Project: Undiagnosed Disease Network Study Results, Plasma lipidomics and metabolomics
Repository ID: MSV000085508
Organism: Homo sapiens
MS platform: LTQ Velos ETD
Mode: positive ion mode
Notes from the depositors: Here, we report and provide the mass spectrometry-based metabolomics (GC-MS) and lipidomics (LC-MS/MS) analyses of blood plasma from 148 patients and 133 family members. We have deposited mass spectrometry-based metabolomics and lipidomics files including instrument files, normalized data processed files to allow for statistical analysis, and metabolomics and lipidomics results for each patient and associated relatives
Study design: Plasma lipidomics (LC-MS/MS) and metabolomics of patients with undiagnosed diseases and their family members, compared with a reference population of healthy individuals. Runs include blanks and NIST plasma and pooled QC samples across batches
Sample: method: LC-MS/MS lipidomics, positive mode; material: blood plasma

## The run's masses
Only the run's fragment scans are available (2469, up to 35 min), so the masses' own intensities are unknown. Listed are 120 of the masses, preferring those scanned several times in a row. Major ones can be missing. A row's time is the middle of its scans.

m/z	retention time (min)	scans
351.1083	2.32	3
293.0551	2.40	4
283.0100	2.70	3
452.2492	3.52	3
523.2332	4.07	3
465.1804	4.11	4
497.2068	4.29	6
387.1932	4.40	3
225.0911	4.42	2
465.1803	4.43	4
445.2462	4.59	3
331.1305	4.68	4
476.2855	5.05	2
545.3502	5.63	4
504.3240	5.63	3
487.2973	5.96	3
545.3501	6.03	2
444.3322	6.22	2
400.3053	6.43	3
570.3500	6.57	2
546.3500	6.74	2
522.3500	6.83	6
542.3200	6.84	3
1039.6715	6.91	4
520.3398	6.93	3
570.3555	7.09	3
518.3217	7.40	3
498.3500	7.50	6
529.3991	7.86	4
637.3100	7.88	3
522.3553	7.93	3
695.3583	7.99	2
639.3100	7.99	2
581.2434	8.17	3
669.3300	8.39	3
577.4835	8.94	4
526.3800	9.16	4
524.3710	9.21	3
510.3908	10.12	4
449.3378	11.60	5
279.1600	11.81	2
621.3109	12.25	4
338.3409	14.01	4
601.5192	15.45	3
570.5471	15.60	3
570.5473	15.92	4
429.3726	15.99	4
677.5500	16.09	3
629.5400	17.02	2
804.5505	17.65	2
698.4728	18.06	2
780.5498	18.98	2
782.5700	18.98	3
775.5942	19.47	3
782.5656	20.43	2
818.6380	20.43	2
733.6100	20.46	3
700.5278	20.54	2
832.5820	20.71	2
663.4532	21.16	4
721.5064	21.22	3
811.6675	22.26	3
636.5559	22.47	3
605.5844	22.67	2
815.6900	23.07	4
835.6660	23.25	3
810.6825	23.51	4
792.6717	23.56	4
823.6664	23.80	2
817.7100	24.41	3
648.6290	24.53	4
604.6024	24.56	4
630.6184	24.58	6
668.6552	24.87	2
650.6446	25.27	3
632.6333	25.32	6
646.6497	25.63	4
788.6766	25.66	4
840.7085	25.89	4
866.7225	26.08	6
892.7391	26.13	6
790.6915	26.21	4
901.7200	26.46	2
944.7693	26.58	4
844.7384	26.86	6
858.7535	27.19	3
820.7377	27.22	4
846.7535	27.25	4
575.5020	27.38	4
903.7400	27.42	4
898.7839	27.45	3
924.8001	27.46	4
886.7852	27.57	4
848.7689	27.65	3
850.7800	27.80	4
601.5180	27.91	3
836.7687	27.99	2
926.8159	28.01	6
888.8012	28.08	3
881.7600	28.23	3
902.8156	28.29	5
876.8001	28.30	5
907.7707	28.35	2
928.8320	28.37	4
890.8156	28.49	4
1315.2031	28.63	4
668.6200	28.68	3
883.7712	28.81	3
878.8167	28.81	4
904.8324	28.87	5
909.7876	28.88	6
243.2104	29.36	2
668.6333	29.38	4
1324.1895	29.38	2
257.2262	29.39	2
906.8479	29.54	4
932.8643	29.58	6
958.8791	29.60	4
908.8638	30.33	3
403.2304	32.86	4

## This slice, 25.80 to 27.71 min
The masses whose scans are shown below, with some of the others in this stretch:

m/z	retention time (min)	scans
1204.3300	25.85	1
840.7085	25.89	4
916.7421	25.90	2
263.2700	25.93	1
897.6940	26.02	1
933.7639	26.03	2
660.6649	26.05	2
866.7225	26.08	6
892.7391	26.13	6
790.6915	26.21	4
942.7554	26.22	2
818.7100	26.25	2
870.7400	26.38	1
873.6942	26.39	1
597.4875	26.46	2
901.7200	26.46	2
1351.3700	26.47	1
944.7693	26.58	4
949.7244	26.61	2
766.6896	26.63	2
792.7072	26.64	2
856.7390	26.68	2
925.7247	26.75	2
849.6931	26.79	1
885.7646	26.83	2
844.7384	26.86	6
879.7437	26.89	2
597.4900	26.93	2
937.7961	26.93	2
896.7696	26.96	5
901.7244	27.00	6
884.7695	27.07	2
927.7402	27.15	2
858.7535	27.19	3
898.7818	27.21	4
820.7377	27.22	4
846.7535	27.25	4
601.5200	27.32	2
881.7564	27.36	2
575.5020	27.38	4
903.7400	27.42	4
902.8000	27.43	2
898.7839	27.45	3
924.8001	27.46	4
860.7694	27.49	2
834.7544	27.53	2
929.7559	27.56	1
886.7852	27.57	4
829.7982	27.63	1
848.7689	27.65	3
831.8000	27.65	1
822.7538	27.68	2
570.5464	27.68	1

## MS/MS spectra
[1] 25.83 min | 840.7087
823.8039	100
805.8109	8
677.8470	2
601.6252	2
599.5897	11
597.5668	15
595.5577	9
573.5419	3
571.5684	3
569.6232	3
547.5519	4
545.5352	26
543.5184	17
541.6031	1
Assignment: The ion is C53H94NO6+. A better scan would help confirm this. Much of the strong signal is not assigned to this ion.

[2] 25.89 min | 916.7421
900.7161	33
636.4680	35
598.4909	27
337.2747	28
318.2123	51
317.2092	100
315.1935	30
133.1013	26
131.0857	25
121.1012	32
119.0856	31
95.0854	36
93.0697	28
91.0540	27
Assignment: Ion formula probably C59H98NO6+. Estimated probability 0.69.
Peak assignments:
- 91.0540 C7H7+
- 93.0697 C7H9+
- 95.0854 C7H11+
- 119.0856 C9H11+
- 121.1012 C9H13+
- 131.0857 C10H11+
- 133.1013 C10H13+
- 337.2747 C21H37O3+

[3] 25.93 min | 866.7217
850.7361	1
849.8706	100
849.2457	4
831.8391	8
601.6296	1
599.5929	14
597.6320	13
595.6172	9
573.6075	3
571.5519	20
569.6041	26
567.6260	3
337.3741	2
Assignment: Ion formula probably C55H96NO6+. Much of the strong signal is not assigned to this ion.

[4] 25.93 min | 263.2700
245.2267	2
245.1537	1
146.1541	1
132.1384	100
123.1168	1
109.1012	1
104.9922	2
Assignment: Ion formula probably C14H35N2O2+. Estimated probability 0.74.
Peak assignments:
- 132.1384 C7H18NO+

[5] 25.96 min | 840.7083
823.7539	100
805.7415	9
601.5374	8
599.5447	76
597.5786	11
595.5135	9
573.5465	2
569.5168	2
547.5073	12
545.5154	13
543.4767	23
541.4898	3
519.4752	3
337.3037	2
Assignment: The ion is C53H94NO6+. A better scan would help confirm this.

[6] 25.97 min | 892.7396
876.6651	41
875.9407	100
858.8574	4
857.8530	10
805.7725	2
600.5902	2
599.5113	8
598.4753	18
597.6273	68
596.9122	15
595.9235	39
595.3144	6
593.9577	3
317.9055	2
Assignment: The ion is C57H98NO6+. A better scan would help confirm this. Much of the strong signal is not assigned to this ion.

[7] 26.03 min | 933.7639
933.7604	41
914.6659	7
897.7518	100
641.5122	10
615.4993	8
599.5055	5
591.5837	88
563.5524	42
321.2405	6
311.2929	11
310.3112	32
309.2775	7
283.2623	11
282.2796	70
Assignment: Ion formula probably C59H101N2O6+. Another ion of the same compound would help confirm this. Estimated probability 0.76.
Peak assignments:
- 282.2796 C18H36NO+
- 283.2623 C18H35O2+
- 310.3112 C20H40NO+
- 563.5524 C36H71N2O2+
- 591.5837 C38H75N2O2+
- 599.5055 C39H67O4+
- 615.4993 C39H67O5+
- 641.5122 C41H69O5+
- 933.7604 C59H101N2O6+ precursor

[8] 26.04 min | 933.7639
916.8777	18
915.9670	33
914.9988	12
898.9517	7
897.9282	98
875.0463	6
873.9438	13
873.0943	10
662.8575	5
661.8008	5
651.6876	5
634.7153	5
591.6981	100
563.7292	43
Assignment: Ion formula probably C59H101N2O6+. Another ion of the same compound would help confirm this.

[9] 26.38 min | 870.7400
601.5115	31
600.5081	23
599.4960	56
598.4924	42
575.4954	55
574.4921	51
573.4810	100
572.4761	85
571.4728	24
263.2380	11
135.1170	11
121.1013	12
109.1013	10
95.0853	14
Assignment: Low-mass fragments fit 135.1170 C10H15+, 121.1013 C9H13+, 109.1013 C8H13+, 95.0853 C7H11+.

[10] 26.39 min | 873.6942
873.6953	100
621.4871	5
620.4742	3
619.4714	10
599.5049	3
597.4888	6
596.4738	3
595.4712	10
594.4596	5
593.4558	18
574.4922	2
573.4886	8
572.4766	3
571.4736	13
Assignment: C55H94NaO6+; most likely C55H94O6 as [M+Na]+. No structure assigned. Estimated probability 0.98. Class: Glycerolipids.
Peak assignments:
- 571.4736 C37H63O4+
- 573.4886 C37H65O4+
- 597.4888 C39H65O4+
- 599.5049 C39H67O4+
- 873.6953 C55H94NaO6+ precursor

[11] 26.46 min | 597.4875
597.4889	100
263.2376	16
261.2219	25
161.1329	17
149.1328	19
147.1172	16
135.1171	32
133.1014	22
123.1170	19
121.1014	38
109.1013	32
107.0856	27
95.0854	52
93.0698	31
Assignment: C39H65O4+; most likely C39H66O5 as [M+H-H2O]+. No structure assigned. Estimated probability 0.88. Class: Glycerolipids.
Peak assignments:
- 93.0698 C7H9+
- 95.0854 C7H11+
- 107.0856 C8H11+
- 109.1013 C8H13+
- 121.1014 C9H13+
- 123.1170 C9H15+
- 133.1014 C10H13+
- 135.1171 C10H15+
- 147.1172 C11H15+
- 149.1328 C11H17+
- 161.1329 C12H17+
- 261.2219 C18H29O+
- 263.2376 C18H31O+
- 597.4889 C39H65O4+ precursor

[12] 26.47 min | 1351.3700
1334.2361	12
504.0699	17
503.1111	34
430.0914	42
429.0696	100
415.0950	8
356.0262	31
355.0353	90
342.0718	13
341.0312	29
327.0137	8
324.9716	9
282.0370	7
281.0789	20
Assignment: Likely siloxane background ion. A better scan would help confirm this. Estimated probability 0.93.

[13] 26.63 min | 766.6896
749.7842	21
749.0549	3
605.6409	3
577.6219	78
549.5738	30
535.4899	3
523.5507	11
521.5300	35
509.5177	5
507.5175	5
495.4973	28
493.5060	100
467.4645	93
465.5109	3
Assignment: The ion is C47H92NO6+. A better scan would help confirm this.

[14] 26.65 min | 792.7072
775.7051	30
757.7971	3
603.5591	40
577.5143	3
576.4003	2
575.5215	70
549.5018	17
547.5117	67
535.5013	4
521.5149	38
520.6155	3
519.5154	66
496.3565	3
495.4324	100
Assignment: The ion is C49H94NO6+.

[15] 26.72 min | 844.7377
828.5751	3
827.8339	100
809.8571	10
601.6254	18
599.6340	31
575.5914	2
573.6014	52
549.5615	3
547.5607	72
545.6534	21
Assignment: Ion formula probably C53H98NO6+.

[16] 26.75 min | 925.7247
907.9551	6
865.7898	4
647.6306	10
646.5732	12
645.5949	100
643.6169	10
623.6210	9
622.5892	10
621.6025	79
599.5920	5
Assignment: C59H98NaO6+; most likely C59H98O6 as [M+Na]+. No structure assigned. Estimated probability 0.89. Class: Glycerolipids. A better scan would help confirm this.
Peak assignments:
- 647.6306 C41H84NaO3+

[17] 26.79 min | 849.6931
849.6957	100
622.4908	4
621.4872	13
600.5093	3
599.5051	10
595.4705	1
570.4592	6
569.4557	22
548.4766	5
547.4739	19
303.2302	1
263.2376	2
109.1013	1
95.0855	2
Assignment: Ion formula probably C53H94NaO6+.
Peak assignments:
- 95.0855 C7H11+
- 109.1013 C8H13+
- 263.2376 C18H31O+
- 303.2302 C18H32NaO2+
- 547.4739 C35H63O4+
- 599.5051 C39H67O4+
- 621.4872 C39H66NaO4+
- 849.6957 C53H94NaO6+ precursor

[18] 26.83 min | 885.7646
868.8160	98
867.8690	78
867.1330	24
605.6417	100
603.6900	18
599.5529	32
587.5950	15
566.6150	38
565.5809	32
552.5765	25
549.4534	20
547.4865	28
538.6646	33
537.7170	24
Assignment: Ion formula probably C55H101N2O6+. Another ion of the same compound would help confirm this.

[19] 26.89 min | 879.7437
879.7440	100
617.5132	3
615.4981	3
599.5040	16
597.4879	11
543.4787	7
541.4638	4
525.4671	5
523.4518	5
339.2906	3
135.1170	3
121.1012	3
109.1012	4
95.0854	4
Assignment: C57H99O6+; most likely C57H98O6 as [M+H]+. No structure assigned. Estimated probability 0.97. Class: Glycerolipids.
Peak assignments:
- 95.0854 C7H11+
- 109.1012 C8H13+
- 121.1012 C9H13+
- 135.1170 C10H15+
- 339.2906 C21H39O3+
- 523.4518 C36H59O2+
- 525.4671 C36H61O2+
- 541.4638 C36H61O3+
- 543.4787 C36H63O3+
- 597.4879 C39H65O4+
- 599.5040 C39H67O4+
- 615.4981 C39H67O5+
- 617.5132 C39H69O5+
- 879.7440 C57H99O6+ precursor

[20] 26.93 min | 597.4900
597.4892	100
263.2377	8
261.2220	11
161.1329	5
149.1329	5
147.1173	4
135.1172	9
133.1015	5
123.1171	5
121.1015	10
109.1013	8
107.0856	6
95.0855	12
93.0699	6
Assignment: The ion is C39H65O4+. Estimated probability 0.99. Class: Glycerolipids.
Peak assignments:
- 93.0699 C7H9+
- 95.0855 C7H11+
- 107.0856 C8H11+
- 109.1013 C8H13+
- 121.1015 C9H13+
- 123.1171 C9H15+
- 133.1015 C10H13+
- 135.1172 C10H15+
- 147.1173 C11H15+
- 149.1329 C11H17+
- 161.1329 C12H17+
- 261.2220 C18H29O+
- 263.2377 C18H31O+
- 597.4892 C39H65O4+ precursor

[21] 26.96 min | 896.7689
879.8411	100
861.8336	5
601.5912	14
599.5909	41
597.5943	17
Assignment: Ion formula probably C57H102NO6+. Much of the strong signal is not assigned to this ion.

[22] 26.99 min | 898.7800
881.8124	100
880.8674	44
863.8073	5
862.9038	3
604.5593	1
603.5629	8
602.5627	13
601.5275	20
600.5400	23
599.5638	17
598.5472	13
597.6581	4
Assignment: Ion formula probably C57H102NO6+. The selected precursor is its M+2 isotope peak.

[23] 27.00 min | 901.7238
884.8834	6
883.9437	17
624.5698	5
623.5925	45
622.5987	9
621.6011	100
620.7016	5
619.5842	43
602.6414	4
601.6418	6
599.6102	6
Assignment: The ion is C57H98NaO6+. A better scan would help confirm this.

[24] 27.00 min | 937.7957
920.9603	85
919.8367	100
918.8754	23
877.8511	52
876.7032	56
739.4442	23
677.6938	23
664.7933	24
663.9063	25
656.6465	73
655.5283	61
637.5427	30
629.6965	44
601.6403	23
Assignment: Ion formula probably C59H105N2O6+. Another ion of the same compound would help confirm this.

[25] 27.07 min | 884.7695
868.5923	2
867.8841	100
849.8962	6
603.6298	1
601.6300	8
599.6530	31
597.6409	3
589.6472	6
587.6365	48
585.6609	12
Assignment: Ion formula probably C56H102NO6+. Much of the strong signal is not assigned to this ion.

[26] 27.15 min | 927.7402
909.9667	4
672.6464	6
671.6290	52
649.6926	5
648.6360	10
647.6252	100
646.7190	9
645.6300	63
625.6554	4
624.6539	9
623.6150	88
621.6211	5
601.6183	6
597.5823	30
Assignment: The ion is C59H100NaO6+. Estimated probability 0.95. Class: Glycerolipids. A better scan would help confirm this.
Peak assignments:
- 597.5823 C38H77O4+
- 621.6211 C41H81O3+
- 623.6150 C44H79O+
- 671.6290 C43H84NaO3+

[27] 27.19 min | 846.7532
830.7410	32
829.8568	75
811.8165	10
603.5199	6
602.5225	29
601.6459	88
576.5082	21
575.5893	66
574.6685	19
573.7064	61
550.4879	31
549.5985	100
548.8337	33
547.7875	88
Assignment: Ion formula probably C53H100NO6+.

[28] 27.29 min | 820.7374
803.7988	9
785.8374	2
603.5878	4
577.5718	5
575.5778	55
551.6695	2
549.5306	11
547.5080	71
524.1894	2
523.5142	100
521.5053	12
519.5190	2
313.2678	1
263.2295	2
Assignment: The ion is C51H98NO6+. Estimated probability 0.93. Class: Glycerolipids. A better scan would help confirm this.
Peak assignments:
- 547.5080 C36H67O3+
- 575.5778 C39H75O2+

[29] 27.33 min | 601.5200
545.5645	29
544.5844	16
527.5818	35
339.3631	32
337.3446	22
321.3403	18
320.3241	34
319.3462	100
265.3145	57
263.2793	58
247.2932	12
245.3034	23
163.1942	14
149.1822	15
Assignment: Ion formula probably C39H69O4+. A better scan would help confirm this.

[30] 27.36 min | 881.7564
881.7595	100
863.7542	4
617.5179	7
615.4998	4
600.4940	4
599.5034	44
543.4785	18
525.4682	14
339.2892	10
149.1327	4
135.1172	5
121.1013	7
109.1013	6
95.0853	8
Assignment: C57H101O6+; most likely C57H100O6 as [M+H]+. No structure assigned. Estimated probability 0.92. Class: Glycerolipids.
Peak assignments:
- 95.0853 C7H11+
- 109.1013 C8H13+
- 121.1013 C9H13+
- 135.1172 C10H15+
- 149.1327 C11H17+
- 339.2892 C21H39O3+
- 525.4682 C36H61O2+
- 543.4785 C36H63O3+
- 599.5034 C39H67O4+
- 615.4998 C39H67O5+
- 881.7595 C57H101O6+ precursor

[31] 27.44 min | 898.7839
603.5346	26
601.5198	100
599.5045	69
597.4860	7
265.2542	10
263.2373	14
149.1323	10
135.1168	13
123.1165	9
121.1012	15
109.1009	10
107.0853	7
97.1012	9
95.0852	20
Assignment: Lipid: TG 54:5 (C57H100O6, [M+NH4]+). Only the total of carbons and double bonds is known.
Peak assignments:
- 95.0852 C7H11+
- 97.1012 C7H13+
- 107.0853 C8H11+
- 109.1009 C8H13+
- 121.1012 C9H13+
- 123.1165 C9H15+
- 135.1168 C10H15+
- 149.1323 C11H17+
- 263.2373 C18H31O+
- 597.4860 C39H65O4+
- 599.5045 C39H67O4+
- 601.5198 C39H69O4+
- 603.5346 C39H71O4+

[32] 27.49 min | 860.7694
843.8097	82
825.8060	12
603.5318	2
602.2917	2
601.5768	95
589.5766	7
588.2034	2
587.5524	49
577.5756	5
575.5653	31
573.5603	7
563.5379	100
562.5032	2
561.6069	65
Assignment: The ion is C54H102NO6+. Estimated probability 0.98. Class: Glycerolipids. A better scan would help confirm this.
Peak assignments:
- 563.5379 C37H71O3+
- 573.5603 C39H73O2+
- 601.5768 C37H77O5+

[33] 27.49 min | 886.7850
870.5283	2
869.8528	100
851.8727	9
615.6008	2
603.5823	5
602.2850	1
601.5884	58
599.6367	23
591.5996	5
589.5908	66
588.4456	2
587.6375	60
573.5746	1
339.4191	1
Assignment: Ion formula probably C56H104NO6+.

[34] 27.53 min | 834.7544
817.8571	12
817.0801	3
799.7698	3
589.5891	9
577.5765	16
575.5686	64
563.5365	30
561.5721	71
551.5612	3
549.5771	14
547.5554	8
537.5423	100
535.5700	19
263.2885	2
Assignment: Ion formula probably C52H100NO6+. A better scan would help confirm this.

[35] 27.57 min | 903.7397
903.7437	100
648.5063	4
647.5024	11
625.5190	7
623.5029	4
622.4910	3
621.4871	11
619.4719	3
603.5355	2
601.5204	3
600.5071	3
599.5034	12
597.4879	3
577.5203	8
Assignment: Appears at about the same time as scan 31, and together they fit one molecule, C57H100O6, as [M+NH4]+ there and [M+Na]+ here. The ion is then C57H100NaO6+.
Peak assignments:
- 577.5203 C37H69O4+
- 601.5204 C39H69O4+
- 619.4719 C39H64NaO4+
- 647.5024 C41H68NaO4+
- 903.7437 C57H100NaO6+ precursor

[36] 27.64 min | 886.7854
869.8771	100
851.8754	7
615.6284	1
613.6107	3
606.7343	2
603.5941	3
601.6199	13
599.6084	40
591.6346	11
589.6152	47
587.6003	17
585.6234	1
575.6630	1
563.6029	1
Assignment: Ion formula probably C56H104NO6+.

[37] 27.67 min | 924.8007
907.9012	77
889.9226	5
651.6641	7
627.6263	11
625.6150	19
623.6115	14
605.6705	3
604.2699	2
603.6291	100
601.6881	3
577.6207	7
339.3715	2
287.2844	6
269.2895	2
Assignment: Ion formula probably C59H106NO6+.

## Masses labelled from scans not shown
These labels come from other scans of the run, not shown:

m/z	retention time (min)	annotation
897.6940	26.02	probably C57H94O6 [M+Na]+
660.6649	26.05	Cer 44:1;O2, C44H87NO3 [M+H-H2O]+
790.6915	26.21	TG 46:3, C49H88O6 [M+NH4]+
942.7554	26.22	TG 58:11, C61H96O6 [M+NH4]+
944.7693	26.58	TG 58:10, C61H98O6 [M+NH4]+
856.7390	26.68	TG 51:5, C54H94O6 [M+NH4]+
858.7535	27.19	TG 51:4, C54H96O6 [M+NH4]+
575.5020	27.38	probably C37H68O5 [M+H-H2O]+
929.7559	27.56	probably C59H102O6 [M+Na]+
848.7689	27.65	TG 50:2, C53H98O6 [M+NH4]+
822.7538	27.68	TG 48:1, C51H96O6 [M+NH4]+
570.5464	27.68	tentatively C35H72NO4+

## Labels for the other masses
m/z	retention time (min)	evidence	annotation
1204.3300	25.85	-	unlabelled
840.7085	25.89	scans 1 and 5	probably C53H94NO6+ (the spectrum may be mixed)
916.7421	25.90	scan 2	tentatively C59H98NO6+
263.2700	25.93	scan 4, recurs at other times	tentatively C14H35N2O2+ (perhaps background, or a peak's tail)
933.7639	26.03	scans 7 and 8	tentatively C59H101N2O6+
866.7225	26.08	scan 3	tentatively C55H96NO6+ (the spectrum may be mixed)
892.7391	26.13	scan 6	probably C57H98NO6+ (the spectrum may be mixed)
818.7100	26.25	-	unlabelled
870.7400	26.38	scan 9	unlabelled
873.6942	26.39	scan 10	probably C55H94O6 [M+Na]+
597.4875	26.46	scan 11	probably C39H66O5 [M+H-H2O]+
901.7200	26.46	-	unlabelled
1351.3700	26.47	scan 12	probably a siloxane background ion
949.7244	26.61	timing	probably [M+Na]+ of the molecule that gives 944.7693 (TG 58:10)
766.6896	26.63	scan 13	probably C47H92NO6+
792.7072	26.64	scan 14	probably C49H94NO6+
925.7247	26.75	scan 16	probably C59H98O6 [M+Na]+
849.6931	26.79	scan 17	tentatively C53H94NaO6+
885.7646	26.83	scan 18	tentatively C55H101N2O6+
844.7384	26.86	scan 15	tentatively C53H98NO6+
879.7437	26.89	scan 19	probably C57H98O6 [M+H]+
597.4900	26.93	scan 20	C39H65O4+
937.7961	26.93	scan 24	tentatively C59H105N2O6+
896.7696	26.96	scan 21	tentatively C57H102NO6+ (the spectrum may be mixed)
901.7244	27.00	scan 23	probably C57H98NaO6+
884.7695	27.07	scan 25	tentatively C56H102NO6+ (the spectrum may be mixed)
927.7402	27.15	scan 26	probably C59H100NaO6+
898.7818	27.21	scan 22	perhaps an isotope peak of C57H102NO6+
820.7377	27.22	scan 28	probably C51H98NO6+
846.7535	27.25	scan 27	tentatively C53H100NO6+
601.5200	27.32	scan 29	tentatively C39H69O4+
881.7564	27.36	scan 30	probably C57H100O6 [M+H]+
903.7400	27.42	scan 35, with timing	probably [M+Na]+ of the molecule that gives 898.7839 (TG 54:5)
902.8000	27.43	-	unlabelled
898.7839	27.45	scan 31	TG 54:5, C57H100O6 [M+NH4]+
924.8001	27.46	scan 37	tentatively C59H106NO6+
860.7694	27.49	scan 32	probably C54H102NO6+
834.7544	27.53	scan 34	tentatively C52H100NO6+
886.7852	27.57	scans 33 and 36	tentatively C56H104NO6+
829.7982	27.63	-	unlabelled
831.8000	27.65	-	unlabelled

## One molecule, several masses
- At 26.58 min, 2 masses probably come from one molecule, TG 58:10 (C61H98O6): 944.7693 [M+NH4]+ and 949.7244 [M+Na]+.
- At 27.45 min, 2 masses probably come from one molecule, TG 54:5 (C57H100O6): 898.7839 [M+NH4]+ and 903.7400 [M+Na]+.